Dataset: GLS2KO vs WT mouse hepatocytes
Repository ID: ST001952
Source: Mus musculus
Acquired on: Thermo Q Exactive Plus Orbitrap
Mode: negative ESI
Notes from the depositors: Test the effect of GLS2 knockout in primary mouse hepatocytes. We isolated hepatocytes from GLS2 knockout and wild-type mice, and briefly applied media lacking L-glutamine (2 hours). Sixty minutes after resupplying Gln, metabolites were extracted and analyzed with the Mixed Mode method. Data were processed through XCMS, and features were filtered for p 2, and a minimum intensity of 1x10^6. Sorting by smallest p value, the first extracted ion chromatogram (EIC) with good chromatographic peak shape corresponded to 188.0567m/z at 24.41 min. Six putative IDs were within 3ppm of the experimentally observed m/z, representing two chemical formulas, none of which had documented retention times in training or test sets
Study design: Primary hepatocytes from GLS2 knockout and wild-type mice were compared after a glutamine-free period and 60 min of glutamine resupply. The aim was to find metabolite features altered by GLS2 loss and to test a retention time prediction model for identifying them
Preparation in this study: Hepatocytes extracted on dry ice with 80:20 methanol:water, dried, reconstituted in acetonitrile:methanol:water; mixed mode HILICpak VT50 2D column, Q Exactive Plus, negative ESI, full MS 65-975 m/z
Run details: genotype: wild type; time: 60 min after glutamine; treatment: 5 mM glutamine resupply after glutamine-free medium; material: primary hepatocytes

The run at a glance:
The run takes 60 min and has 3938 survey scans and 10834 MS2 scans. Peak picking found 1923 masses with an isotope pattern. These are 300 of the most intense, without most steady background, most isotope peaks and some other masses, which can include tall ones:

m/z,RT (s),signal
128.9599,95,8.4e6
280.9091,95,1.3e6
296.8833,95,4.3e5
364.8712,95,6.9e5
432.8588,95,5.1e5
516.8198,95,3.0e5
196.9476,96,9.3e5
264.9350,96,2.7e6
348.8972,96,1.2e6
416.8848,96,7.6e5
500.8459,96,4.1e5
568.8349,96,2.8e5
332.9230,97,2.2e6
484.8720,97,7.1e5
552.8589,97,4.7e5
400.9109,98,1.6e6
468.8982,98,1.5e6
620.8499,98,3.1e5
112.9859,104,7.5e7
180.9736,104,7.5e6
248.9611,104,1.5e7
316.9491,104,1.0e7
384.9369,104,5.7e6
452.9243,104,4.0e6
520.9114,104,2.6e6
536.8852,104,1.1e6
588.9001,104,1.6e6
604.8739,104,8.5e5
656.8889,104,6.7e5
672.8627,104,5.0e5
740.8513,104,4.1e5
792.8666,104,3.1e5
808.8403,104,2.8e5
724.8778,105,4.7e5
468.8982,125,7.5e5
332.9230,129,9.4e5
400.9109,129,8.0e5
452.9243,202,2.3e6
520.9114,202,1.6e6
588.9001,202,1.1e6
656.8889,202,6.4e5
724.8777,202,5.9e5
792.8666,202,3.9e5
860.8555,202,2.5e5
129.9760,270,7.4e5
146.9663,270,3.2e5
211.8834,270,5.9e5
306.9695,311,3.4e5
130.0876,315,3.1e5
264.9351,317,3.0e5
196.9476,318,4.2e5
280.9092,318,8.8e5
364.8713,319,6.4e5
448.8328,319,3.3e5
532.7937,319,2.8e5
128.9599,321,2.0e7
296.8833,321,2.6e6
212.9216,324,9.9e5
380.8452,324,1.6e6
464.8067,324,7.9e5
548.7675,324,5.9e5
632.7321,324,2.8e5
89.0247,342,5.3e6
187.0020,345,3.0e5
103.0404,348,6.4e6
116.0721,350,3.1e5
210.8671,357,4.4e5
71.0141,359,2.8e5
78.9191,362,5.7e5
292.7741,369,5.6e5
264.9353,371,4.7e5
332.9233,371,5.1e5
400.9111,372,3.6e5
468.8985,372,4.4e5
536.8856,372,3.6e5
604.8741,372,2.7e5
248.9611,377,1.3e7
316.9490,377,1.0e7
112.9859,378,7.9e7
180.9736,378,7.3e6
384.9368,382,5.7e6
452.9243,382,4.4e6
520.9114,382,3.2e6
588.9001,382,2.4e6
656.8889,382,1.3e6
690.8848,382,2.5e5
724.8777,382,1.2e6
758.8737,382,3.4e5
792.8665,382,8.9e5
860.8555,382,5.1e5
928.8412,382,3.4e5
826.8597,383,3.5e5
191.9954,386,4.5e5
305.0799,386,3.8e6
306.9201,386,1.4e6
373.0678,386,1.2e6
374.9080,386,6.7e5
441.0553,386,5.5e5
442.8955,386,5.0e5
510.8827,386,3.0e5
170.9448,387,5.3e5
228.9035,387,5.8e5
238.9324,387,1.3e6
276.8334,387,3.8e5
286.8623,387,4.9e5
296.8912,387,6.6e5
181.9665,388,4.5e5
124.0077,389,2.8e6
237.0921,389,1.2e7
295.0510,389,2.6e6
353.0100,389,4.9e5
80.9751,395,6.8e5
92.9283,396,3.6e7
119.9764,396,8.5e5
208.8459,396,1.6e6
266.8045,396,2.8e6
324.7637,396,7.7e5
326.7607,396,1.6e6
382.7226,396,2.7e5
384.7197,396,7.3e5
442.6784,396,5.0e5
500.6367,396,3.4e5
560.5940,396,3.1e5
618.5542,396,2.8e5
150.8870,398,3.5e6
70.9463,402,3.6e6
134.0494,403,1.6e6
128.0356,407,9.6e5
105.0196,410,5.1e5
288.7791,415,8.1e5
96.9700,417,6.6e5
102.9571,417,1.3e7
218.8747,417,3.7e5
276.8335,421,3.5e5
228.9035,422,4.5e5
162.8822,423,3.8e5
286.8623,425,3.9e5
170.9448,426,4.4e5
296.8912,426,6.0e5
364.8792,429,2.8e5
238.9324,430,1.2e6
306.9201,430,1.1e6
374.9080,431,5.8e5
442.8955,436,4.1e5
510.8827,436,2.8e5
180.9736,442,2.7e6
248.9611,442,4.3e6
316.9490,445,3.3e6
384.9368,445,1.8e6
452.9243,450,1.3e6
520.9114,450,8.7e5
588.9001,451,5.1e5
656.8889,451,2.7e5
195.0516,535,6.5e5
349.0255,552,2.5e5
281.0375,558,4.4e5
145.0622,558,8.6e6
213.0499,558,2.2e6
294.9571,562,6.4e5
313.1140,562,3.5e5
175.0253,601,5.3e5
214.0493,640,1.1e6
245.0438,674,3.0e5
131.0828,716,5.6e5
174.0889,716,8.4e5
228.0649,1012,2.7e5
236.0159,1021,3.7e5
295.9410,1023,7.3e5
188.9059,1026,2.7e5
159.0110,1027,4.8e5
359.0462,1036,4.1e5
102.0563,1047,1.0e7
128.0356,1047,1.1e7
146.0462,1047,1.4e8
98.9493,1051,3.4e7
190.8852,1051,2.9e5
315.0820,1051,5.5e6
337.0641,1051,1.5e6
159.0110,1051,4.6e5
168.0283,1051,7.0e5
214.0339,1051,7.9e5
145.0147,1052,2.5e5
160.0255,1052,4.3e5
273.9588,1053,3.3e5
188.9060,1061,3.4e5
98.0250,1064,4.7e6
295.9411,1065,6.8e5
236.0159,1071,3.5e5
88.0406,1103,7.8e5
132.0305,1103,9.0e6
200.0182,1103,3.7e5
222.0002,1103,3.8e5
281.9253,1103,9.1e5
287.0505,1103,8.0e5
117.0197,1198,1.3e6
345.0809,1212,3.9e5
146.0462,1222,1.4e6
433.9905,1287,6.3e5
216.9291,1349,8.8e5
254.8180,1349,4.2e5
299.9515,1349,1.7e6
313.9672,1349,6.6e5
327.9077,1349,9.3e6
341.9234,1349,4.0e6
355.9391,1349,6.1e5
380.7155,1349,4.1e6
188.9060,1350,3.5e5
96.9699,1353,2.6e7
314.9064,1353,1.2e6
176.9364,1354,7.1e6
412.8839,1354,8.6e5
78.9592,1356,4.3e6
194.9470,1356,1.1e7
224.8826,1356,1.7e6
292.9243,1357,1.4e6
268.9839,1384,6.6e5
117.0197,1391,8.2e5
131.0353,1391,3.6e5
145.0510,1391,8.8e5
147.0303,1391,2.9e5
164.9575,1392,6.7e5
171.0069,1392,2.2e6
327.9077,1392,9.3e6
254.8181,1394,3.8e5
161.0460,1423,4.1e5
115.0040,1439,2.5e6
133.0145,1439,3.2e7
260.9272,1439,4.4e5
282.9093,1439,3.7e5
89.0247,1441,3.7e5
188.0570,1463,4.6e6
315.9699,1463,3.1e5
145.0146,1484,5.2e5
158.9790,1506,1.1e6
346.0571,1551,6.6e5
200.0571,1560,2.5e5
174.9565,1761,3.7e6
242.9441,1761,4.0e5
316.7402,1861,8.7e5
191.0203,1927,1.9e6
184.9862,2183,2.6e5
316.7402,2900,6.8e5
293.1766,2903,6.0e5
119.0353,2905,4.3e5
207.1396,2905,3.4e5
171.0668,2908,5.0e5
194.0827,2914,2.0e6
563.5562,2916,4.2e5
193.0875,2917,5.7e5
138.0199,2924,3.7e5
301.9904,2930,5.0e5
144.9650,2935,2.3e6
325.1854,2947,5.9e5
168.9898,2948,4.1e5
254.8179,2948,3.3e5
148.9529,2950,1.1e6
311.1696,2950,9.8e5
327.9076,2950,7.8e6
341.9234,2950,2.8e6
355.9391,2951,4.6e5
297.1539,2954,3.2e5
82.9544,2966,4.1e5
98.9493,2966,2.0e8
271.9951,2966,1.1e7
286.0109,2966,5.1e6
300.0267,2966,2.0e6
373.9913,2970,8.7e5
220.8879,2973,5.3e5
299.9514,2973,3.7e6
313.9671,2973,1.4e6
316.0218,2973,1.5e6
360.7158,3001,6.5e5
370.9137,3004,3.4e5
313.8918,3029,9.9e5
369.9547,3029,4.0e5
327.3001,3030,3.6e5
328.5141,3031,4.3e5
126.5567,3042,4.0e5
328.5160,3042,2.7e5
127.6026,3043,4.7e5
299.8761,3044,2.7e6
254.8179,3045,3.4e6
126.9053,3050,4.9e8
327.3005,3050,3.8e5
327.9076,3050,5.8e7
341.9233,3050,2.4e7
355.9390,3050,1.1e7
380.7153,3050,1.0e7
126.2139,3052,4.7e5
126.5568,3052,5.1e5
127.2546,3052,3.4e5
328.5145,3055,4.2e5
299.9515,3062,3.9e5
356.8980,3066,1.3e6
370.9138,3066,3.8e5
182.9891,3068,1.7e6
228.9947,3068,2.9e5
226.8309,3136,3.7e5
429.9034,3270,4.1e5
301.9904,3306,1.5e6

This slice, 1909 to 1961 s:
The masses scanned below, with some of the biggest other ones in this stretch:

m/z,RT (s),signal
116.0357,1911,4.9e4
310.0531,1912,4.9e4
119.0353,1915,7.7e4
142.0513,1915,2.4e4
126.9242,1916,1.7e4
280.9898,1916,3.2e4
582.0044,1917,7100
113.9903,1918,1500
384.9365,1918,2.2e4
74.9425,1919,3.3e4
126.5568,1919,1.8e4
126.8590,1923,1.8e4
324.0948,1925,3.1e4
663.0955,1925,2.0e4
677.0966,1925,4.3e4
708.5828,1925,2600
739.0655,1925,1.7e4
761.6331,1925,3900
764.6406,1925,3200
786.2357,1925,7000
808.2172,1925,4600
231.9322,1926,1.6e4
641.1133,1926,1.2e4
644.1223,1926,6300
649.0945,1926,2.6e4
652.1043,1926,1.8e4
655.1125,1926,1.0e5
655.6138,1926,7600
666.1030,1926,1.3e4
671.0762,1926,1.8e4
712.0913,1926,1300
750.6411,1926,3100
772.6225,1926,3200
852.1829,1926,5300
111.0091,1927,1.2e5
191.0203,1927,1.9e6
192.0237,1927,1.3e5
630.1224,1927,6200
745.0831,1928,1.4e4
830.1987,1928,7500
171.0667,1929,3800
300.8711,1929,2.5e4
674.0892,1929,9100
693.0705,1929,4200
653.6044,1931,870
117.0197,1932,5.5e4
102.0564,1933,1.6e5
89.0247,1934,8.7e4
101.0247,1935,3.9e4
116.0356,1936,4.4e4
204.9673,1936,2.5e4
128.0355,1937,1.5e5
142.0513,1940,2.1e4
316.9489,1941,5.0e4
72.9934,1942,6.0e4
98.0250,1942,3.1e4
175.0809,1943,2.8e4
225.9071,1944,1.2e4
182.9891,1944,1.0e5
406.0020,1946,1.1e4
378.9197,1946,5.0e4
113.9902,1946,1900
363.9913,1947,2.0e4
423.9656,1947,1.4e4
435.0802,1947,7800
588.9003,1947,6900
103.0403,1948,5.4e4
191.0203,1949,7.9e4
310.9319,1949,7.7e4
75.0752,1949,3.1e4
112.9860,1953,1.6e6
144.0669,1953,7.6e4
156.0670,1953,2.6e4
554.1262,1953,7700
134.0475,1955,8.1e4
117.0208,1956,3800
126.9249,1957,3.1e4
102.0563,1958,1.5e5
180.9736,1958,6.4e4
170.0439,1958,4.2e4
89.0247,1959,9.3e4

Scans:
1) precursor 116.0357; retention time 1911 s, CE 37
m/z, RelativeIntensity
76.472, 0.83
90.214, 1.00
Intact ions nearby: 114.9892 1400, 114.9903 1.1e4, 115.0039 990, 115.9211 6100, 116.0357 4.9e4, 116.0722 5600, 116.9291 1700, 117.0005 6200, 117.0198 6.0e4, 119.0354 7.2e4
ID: The ion is C4H6NO3-. A better scan would help confirm this. Some main peaks are unassigned, so the spectrum may be mixed.

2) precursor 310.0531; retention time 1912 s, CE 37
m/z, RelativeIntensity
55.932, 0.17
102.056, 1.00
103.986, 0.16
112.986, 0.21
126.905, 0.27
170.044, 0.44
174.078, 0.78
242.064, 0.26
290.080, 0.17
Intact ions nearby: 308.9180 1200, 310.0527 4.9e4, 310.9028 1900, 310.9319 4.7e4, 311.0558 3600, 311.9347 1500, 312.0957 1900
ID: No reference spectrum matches. Tentative formulas, best first: C8H12N3O10-, score 0.26.

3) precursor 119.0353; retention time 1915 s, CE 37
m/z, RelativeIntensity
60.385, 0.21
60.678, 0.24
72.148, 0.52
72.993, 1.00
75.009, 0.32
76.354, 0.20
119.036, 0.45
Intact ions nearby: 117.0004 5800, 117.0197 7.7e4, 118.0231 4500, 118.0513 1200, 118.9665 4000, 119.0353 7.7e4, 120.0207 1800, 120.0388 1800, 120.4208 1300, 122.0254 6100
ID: The ion is C4H7O4-. Confidence 1.00.
Peaks:
- m/z 119.036 precursor
- m/z 75.009 C2H3O3- loss of C2H4O
- m/z 72.993 C2HO3- loss of C2H6O

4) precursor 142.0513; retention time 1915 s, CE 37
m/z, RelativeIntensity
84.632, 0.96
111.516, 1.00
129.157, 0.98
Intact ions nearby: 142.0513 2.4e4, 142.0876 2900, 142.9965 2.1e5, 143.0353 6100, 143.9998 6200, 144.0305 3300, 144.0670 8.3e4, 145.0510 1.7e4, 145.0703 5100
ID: The ion is C6H8NO3-. Another ion of the same compound would help confirm this. Some main peaks are unassigned, so the spectrum may be mixed.

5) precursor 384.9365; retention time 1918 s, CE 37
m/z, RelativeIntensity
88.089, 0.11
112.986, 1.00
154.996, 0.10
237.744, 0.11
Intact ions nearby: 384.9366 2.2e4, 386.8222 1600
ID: Likely inorganic or metal-containing ion. Confidence 0.65.

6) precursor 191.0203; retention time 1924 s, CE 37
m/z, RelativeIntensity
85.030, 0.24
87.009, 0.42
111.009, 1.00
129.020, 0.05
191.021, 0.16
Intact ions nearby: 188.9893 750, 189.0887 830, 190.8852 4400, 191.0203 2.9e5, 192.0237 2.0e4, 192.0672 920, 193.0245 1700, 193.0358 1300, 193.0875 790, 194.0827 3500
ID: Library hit: Citric acid; C6H8O7; [M-H]-; O=C(O)CC(O)(CC(=O)O)C(=O)O. Compound class: Carboxylic acids and derivatives.
Peaks:
- m/z 191.021 precursor
- m/z 129.020 C5H5O4- loss of CH2O3
- m/z 111.009 C5H3O3- loss of CH4O4
- m/z 87.009 C3H3O3- loss of C3H4O4
- m/z 85.030 C4H5O2- loss of C2H2O5

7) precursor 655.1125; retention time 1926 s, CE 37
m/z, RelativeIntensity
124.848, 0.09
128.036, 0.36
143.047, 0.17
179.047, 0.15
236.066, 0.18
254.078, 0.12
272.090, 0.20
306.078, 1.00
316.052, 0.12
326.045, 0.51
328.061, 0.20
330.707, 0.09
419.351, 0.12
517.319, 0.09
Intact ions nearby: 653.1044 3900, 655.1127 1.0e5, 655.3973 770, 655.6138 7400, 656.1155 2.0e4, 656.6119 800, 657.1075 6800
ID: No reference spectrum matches. No confident formula.

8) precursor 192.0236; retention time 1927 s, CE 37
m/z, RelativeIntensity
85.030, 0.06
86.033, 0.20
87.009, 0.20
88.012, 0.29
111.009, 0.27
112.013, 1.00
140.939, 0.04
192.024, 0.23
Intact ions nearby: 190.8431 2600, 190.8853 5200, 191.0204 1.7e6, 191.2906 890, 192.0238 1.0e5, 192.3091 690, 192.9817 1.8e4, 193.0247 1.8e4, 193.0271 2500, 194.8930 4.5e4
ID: The ion is C6H7O7-. The selected precursor is its M+1 isotope peak.

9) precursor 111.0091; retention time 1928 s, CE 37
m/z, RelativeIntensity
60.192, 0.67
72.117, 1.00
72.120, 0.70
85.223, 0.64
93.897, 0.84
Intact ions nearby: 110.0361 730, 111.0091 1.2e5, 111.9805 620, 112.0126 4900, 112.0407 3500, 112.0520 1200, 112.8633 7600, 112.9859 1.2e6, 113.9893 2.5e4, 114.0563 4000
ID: Comes out with scan 6, whose fragments include this mass, so it may be a piece formed before the scan. Going by this scan only: The ion is C5H3O3-. A better scan would help confirm this. Some main peaks are unassigned, so the spectrum may be mixed.

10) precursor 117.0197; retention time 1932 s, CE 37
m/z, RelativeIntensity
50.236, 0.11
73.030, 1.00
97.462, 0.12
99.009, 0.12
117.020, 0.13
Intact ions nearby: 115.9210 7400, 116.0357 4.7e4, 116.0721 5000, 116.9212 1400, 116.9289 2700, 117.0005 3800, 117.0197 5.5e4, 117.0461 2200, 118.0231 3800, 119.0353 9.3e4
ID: The ion is C4H5O4-. Confidence 1.00.
Peaks:
- m/z 117.020 precursor
- m/z 99.009 C4H3O3- loss of H2O
- m/z 73.030 C3H5O2- loss of CO2

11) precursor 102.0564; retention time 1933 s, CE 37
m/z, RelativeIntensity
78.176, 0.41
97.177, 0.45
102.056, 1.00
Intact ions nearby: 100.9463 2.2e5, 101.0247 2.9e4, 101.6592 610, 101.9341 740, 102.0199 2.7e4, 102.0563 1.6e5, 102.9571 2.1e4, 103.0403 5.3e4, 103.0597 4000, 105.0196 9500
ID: Ion formula probably C4H8NO2-. May be an in-source fragment.

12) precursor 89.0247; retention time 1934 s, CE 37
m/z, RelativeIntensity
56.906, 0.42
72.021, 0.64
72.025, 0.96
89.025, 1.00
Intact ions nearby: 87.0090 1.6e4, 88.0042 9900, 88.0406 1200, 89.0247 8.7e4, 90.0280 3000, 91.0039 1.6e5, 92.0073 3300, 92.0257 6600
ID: The ion is C3H5O3-.

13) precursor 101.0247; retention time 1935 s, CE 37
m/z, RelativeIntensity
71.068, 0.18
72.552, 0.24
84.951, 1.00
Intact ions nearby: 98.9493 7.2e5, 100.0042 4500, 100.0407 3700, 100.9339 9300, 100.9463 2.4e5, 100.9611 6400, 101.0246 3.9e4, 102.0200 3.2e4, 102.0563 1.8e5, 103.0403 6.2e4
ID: Ion formula probably C4H5O3-. A better scan would help confirm this. The spectrum may be mixed.

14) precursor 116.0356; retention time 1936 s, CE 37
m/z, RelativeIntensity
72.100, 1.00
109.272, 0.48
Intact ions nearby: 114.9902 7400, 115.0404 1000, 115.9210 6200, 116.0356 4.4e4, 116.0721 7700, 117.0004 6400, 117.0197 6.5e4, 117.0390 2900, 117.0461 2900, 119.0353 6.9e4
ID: Ion formula probably C4H6NO3-. A better scan would help confirm this. Some main peaks are unassigned, so the spectrum may be mixed.

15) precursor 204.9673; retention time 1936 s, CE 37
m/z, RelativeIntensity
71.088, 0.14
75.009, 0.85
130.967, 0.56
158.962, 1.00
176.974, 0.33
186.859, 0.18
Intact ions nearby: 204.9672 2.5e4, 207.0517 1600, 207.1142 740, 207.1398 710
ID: Likely inorganic or metal-containing ion. Confidence 0.80.

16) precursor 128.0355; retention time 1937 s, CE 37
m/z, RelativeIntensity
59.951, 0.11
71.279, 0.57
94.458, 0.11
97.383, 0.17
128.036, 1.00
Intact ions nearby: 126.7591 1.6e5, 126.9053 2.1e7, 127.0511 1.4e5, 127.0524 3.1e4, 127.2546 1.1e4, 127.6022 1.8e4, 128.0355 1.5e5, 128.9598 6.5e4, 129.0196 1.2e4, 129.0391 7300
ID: The ion is C5H6NO3-. A better scan would help confirm this.

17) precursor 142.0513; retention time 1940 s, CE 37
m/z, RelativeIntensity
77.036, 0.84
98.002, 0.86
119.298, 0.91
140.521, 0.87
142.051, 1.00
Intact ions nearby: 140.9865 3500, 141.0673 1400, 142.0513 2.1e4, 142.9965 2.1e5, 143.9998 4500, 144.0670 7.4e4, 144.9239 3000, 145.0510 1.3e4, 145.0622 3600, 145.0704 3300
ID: The ion is C6H8NO3-. Another ion of the same compound would help confirm this. Some main peaks are unassigned, so the spectrum may be mixed.

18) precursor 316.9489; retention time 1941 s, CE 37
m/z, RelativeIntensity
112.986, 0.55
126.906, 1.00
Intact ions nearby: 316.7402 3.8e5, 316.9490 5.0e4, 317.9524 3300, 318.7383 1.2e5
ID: Likely inorganic or metal-containing ion. Confidence 0.65. The spectrum may be mixed.

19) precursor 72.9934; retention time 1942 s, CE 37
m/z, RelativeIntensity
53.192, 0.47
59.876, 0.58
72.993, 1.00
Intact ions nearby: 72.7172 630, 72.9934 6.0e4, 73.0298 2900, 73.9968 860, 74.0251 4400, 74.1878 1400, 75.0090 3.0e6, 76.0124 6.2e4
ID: The ion is C2HO3-. May be an in-source fragment.

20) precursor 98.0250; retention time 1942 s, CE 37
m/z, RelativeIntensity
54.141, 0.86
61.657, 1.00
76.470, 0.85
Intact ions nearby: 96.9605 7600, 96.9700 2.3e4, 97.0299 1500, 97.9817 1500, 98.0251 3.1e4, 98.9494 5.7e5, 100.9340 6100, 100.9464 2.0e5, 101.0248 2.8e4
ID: The ion is C4H4NO2-. A better scan would help confirm this. Some main peaks are unassigned, so the spectrum may be mixed.

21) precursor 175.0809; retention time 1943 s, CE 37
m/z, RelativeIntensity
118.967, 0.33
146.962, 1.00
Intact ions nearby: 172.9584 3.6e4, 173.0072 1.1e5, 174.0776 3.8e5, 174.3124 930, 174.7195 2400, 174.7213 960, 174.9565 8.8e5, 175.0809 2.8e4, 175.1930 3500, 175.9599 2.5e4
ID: The ion is C7H12NO4-. The selected precursor is its M+1 isotope peak. The spectrum may be mixed.

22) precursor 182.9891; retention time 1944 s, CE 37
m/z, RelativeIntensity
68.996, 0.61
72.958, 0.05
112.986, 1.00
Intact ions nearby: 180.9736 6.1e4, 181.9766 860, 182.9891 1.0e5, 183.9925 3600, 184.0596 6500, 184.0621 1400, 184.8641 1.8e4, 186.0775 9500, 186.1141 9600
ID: The ion is C3HF6O2-. Confidence 0.95.
Peaks:
- m/z 112.986 C2F3O2- loss of CHF3
- m/z 68.996 CF3- loss of C2HF3O2

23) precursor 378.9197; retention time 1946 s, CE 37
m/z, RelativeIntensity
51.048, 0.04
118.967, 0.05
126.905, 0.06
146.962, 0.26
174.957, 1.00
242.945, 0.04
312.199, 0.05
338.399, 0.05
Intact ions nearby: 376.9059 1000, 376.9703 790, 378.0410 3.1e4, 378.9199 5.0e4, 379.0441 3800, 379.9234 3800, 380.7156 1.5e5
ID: Likely inorganic or metal-containing ion. Confidence 0.80.

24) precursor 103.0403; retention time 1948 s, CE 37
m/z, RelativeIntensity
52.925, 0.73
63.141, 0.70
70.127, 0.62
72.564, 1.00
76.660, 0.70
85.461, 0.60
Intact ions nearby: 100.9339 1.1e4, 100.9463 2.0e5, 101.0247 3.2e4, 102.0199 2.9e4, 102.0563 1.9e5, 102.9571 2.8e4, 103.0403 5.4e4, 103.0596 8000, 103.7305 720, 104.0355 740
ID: The ion is C4H7O3-. A better scan would help confirm this. Some main peaks are unassigned, so the spectrum may be mixed.

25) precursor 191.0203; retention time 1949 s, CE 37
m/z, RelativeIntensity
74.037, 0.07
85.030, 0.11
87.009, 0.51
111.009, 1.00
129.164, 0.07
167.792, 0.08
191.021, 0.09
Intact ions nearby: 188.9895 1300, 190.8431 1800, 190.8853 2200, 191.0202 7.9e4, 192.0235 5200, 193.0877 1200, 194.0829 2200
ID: [M-H]- of C6H8O7; probably Citric acid, O=C(O)CC(O)(CC(=O)O)C(=O)O or a near isomer. Confidence 0.81. Class: Carboxylic acids and derivatives.
Structure candidates for C6H8O7 [M-H]-, most likely first:
- 0.46 Citric acid, O=C(O)CC(O)(CC(=O)O)C(=O)O
- 0.54 other
Peaks:
- m/z 191.021 precursor
- m/z 111.009 C5H3O3- loss of CH4O4
- m/z 87.009 C3H3O3- loss of C3H4O4
- m/z 85.030 C4H5O2- loss of C2H2O5

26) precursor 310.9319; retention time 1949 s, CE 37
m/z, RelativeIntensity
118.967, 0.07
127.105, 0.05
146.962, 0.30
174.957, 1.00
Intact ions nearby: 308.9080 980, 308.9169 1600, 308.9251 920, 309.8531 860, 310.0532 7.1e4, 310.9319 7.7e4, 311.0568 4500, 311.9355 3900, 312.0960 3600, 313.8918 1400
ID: Likely inorganic or metal-containing ion. A better scan would help confirm this. Confidence 0.78.

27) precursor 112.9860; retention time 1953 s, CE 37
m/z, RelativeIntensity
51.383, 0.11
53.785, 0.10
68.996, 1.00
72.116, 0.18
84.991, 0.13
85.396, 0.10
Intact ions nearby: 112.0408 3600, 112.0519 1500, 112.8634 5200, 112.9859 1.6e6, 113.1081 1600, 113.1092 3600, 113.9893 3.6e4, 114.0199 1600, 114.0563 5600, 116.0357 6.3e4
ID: [M-H]- of C2HF3O2; a weak lead is Trifluoroacetic acid, O=C(O)C(F)(F)F or something close to it. Confidence 0.52.
Structure candidates for C2HF3O2 [M-H]-, most likely first:
- 0.48 Trifluoroacetic acid, O=C(O)C(F)(F)F
- 0.52 other
Peaks:
- m/z 84.991 CF3O- loss of CO
- m/z 68.996 CF3- loss of CO2

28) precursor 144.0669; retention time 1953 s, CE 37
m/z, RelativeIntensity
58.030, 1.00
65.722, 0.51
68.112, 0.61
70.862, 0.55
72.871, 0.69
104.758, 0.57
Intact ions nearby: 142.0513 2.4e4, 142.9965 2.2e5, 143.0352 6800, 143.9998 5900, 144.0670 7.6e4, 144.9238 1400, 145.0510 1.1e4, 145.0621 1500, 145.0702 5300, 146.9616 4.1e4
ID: The ion is C6H10NO3-. A better scan would help confirm this. Some main peaks are unassigned, so the spectrum may be mixed.

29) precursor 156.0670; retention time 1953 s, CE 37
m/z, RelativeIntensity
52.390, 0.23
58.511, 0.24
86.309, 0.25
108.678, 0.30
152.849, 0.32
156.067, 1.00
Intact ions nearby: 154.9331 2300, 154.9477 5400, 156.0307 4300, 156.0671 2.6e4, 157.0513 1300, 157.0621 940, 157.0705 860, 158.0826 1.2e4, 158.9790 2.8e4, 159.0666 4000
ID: The ion is C7H10NO3-. Another ion of the same compound would help confirm this. Some main peaks are unassigned, so the spectrum may be mixed.

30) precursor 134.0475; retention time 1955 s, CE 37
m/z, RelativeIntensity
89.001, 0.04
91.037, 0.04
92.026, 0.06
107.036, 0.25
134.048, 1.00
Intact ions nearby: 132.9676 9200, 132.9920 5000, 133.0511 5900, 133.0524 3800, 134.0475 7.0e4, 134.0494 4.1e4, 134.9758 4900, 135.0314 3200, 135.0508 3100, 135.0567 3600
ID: Likely Adenine, Nc1nc[nH]c2ncnc1-2 (C5H5N5, [M-H]-). Confidence 0.76.
Structure candidates for C5H5N5 [M-H]-, most likely first:
- 0.76 Adenine, Nc1nc[nH]c2ncnc1-2
- 0.05 1H-Pyrazolo[3,4-d]pyrimidin-4-amine, Nc1ncnc2[nH]ncc12
- 0.04 1,6-dihydroimidazo[4,5-e][1,2,4]triazepine, C1=NNC=Nc2nc[nH]c21
- 0.15 other
Peaks:
- m/z 134.048 precursor
- m/z 107.036 C4H3N4- loss of HCN
- m/z 92.026 C4H2N3- loss of CH2N2

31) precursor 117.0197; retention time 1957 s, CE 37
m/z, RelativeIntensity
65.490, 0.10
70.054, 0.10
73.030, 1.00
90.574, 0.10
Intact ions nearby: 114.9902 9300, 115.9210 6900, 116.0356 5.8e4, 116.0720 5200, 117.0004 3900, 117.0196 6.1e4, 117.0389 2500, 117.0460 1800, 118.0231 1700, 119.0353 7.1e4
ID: The ion is C4H5O4-. A better scan would help confirm this. Confidence 0.98.
Peaks:
- m/z 73.030 C3H5O2- loss of CO2

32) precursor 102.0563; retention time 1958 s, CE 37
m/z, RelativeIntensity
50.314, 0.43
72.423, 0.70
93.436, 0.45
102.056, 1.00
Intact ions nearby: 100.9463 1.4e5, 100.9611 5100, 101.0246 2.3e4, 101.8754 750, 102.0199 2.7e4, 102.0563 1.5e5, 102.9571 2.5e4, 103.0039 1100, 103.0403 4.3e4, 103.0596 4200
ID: The ion is C4H8NO2-. A better scan would help confirm this. Some main peaks are unassigned, so the spectrum may be mixed.

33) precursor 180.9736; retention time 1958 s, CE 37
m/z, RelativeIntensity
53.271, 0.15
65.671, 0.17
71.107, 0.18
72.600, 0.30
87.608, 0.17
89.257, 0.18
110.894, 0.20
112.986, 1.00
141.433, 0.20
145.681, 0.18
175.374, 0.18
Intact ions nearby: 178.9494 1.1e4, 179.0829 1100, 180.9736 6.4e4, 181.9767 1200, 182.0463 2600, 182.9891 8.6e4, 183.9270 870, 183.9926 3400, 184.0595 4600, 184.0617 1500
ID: Ion formula probably C3HF3NaO4-. Another ion of the same compound would help confirm this. Some main peaks are unassigned, so the spectrum may be mixed.

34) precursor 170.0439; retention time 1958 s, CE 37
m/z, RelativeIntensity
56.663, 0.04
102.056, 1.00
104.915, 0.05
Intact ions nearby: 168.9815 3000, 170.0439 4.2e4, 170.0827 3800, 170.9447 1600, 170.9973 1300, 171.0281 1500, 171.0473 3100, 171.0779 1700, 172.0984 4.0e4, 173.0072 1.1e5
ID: Ion formula probably C5H9NNaO4-. Another ion of the same compound would help confirm this. Confidence 0.90.
Peaks:
- m/z 102.056 C4H8NO2- loss of CHNaO2

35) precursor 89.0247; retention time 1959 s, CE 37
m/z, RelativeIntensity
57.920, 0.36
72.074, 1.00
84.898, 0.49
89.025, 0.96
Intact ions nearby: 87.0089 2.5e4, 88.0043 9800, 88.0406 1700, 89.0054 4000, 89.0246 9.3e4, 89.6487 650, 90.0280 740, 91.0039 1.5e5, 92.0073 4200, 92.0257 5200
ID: The ion is C3H5O3-. Some main peaks are unassigned, so the spectrum may be mixed.

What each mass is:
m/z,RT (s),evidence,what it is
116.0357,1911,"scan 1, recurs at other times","probably C4H6NO3- (the spectrum may be mixed) (perhaps background, or a peak's tail)"
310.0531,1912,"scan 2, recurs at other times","unlabelled (perhaps background, or a peak's tail)"
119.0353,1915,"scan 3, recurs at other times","C4H7O4- (perhaps background, or a peak's tail)"
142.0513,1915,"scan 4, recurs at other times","probably C6H8NO3- (the spectrum may be mixed) (perhaps background, or a peak's tail)"
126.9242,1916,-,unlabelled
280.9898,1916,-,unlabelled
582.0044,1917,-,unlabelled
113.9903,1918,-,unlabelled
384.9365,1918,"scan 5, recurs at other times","probably an inorganic or metal-containing ion (perhaps background, or a peak's tail)"
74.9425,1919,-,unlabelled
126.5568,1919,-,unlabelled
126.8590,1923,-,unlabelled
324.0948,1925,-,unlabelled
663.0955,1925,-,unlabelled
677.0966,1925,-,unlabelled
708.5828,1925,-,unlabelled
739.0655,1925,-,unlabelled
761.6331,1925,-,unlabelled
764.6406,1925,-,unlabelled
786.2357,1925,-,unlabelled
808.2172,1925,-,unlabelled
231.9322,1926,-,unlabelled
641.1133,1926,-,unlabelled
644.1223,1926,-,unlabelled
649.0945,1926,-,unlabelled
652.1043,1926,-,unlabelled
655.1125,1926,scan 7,unlabelled
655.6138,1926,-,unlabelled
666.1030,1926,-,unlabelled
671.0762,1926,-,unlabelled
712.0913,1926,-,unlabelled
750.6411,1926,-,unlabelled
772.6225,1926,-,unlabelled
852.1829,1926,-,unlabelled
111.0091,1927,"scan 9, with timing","C5H3O3-, probably an in-source fragment of the molecule that gives 191.0203 (putatively Citric acid)"
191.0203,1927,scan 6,"putatively Citric acid, C6H8O7 [M-H]-"
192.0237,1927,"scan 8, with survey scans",probably an isotope peak of 191.0203
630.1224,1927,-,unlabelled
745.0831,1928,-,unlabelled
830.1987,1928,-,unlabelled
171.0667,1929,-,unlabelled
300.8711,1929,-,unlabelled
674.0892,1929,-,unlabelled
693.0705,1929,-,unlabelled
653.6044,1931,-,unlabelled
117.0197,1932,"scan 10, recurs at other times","C4H5O4- (perhaps background, or a peak's tail)"
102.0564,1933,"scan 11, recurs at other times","tentatively C4H8NO2- (perhaps background, or a peak's tail)"
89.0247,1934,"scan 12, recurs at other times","probably C3H5O3- (perhaps background, or a peak's tail)"
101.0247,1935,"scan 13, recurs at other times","tentatively C4H5O3- (the spectrum may be mixed) (perhaps background, or a peak's tail)"
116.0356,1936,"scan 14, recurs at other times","tentatively C4H6NO3- (the spectrum may be mixed) (perhaps background, or a peak's tail)"
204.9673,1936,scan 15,probably an inorganic or metal-containing ion
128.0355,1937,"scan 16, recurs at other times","probably C5H6NO3- (perhaps background, or a peak's tail)"
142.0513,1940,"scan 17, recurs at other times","probably C6H8NO3- (the spectrum may be mixed) (perhaps background, or a peak's tail)"
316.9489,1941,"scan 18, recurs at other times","probably an inorganic or metal-containing ion (perhaps background, or a peak's tail)"
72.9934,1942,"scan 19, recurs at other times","probably C2HO3- (perhaps background, or a peak's tail)"
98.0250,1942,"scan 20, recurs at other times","probably C4H4NO2- (the spectrum may be mixed) (perhaps background, or a peak's tail)"
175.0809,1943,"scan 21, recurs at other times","perhaps an isotope peak of C7H12NO4- (perhaps background, or a peak's tail)"
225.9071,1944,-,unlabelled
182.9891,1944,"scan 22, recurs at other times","C3HF6O2- (perhaps background, or a peak's tail)"
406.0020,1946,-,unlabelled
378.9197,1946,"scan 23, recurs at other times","probably an inorganic or metal-containing ion (perhaps background, or a peak's tail)"
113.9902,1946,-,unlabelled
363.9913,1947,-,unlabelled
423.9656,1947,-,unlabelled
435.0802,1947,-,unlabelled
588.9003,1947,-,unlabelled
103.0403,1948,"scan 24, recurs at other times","probably C4H7O3- (the spectrum may be mixed) (perhaps background, or a peak's tail)"
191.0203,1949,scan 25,"likely Citric acid or an isomer, C6H8O7 [M-H]-"
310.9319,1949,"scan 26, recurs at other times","probably an inorganic or metal-containing ion (perhaps background, or a peak's tail)"
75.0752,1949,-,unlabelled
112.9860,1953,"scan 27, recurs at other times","tentatively Trifluoroacetic acid or an isomer, C2HF3O2 [M-H]-, usually a lab contaminant (perhaps background, or a peak's tail)"
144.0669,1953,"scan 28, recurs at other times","probably C6H10NO3- (the spectrum may be mixed) (perhaps background, or a peak's tail)"
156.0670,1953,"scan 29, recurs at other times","probably C7H10NO3- (the spectrum may be mixed) (perhaps background, or a peak's tail)"
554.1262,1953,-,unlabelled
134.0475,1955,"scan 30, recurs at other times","likely Adenine, C5H5N5 [M-H]- (perhaps background, or a peak's tail)"
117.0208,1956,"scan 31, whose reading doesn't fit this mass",unlabelled
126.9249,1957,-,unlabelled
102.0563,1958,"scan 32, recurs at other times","probably C4H8NO2- (the spectrum may be mixed) (perhaps background, or a peak's tail)"
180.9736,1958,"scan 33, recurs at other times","tentatively C3HF3NaO4- (the spectrum may be mixed) (perhaps background, or a peak's tail)"
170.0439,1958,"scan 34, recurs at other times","tentatively C5H9NNaO4- (perhaps background, or a peak's tail)"
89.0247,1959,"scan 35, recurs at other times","probably C3H5O3- (the spectrum may be mixed) (perhaps background, or a peak's tail)"

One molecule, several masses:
- At 1927 s, 2 masses probably come from one molecule, putatively Citric acid (C6H8O7): 191.0203 [M-H]- and 111.0091 fragment.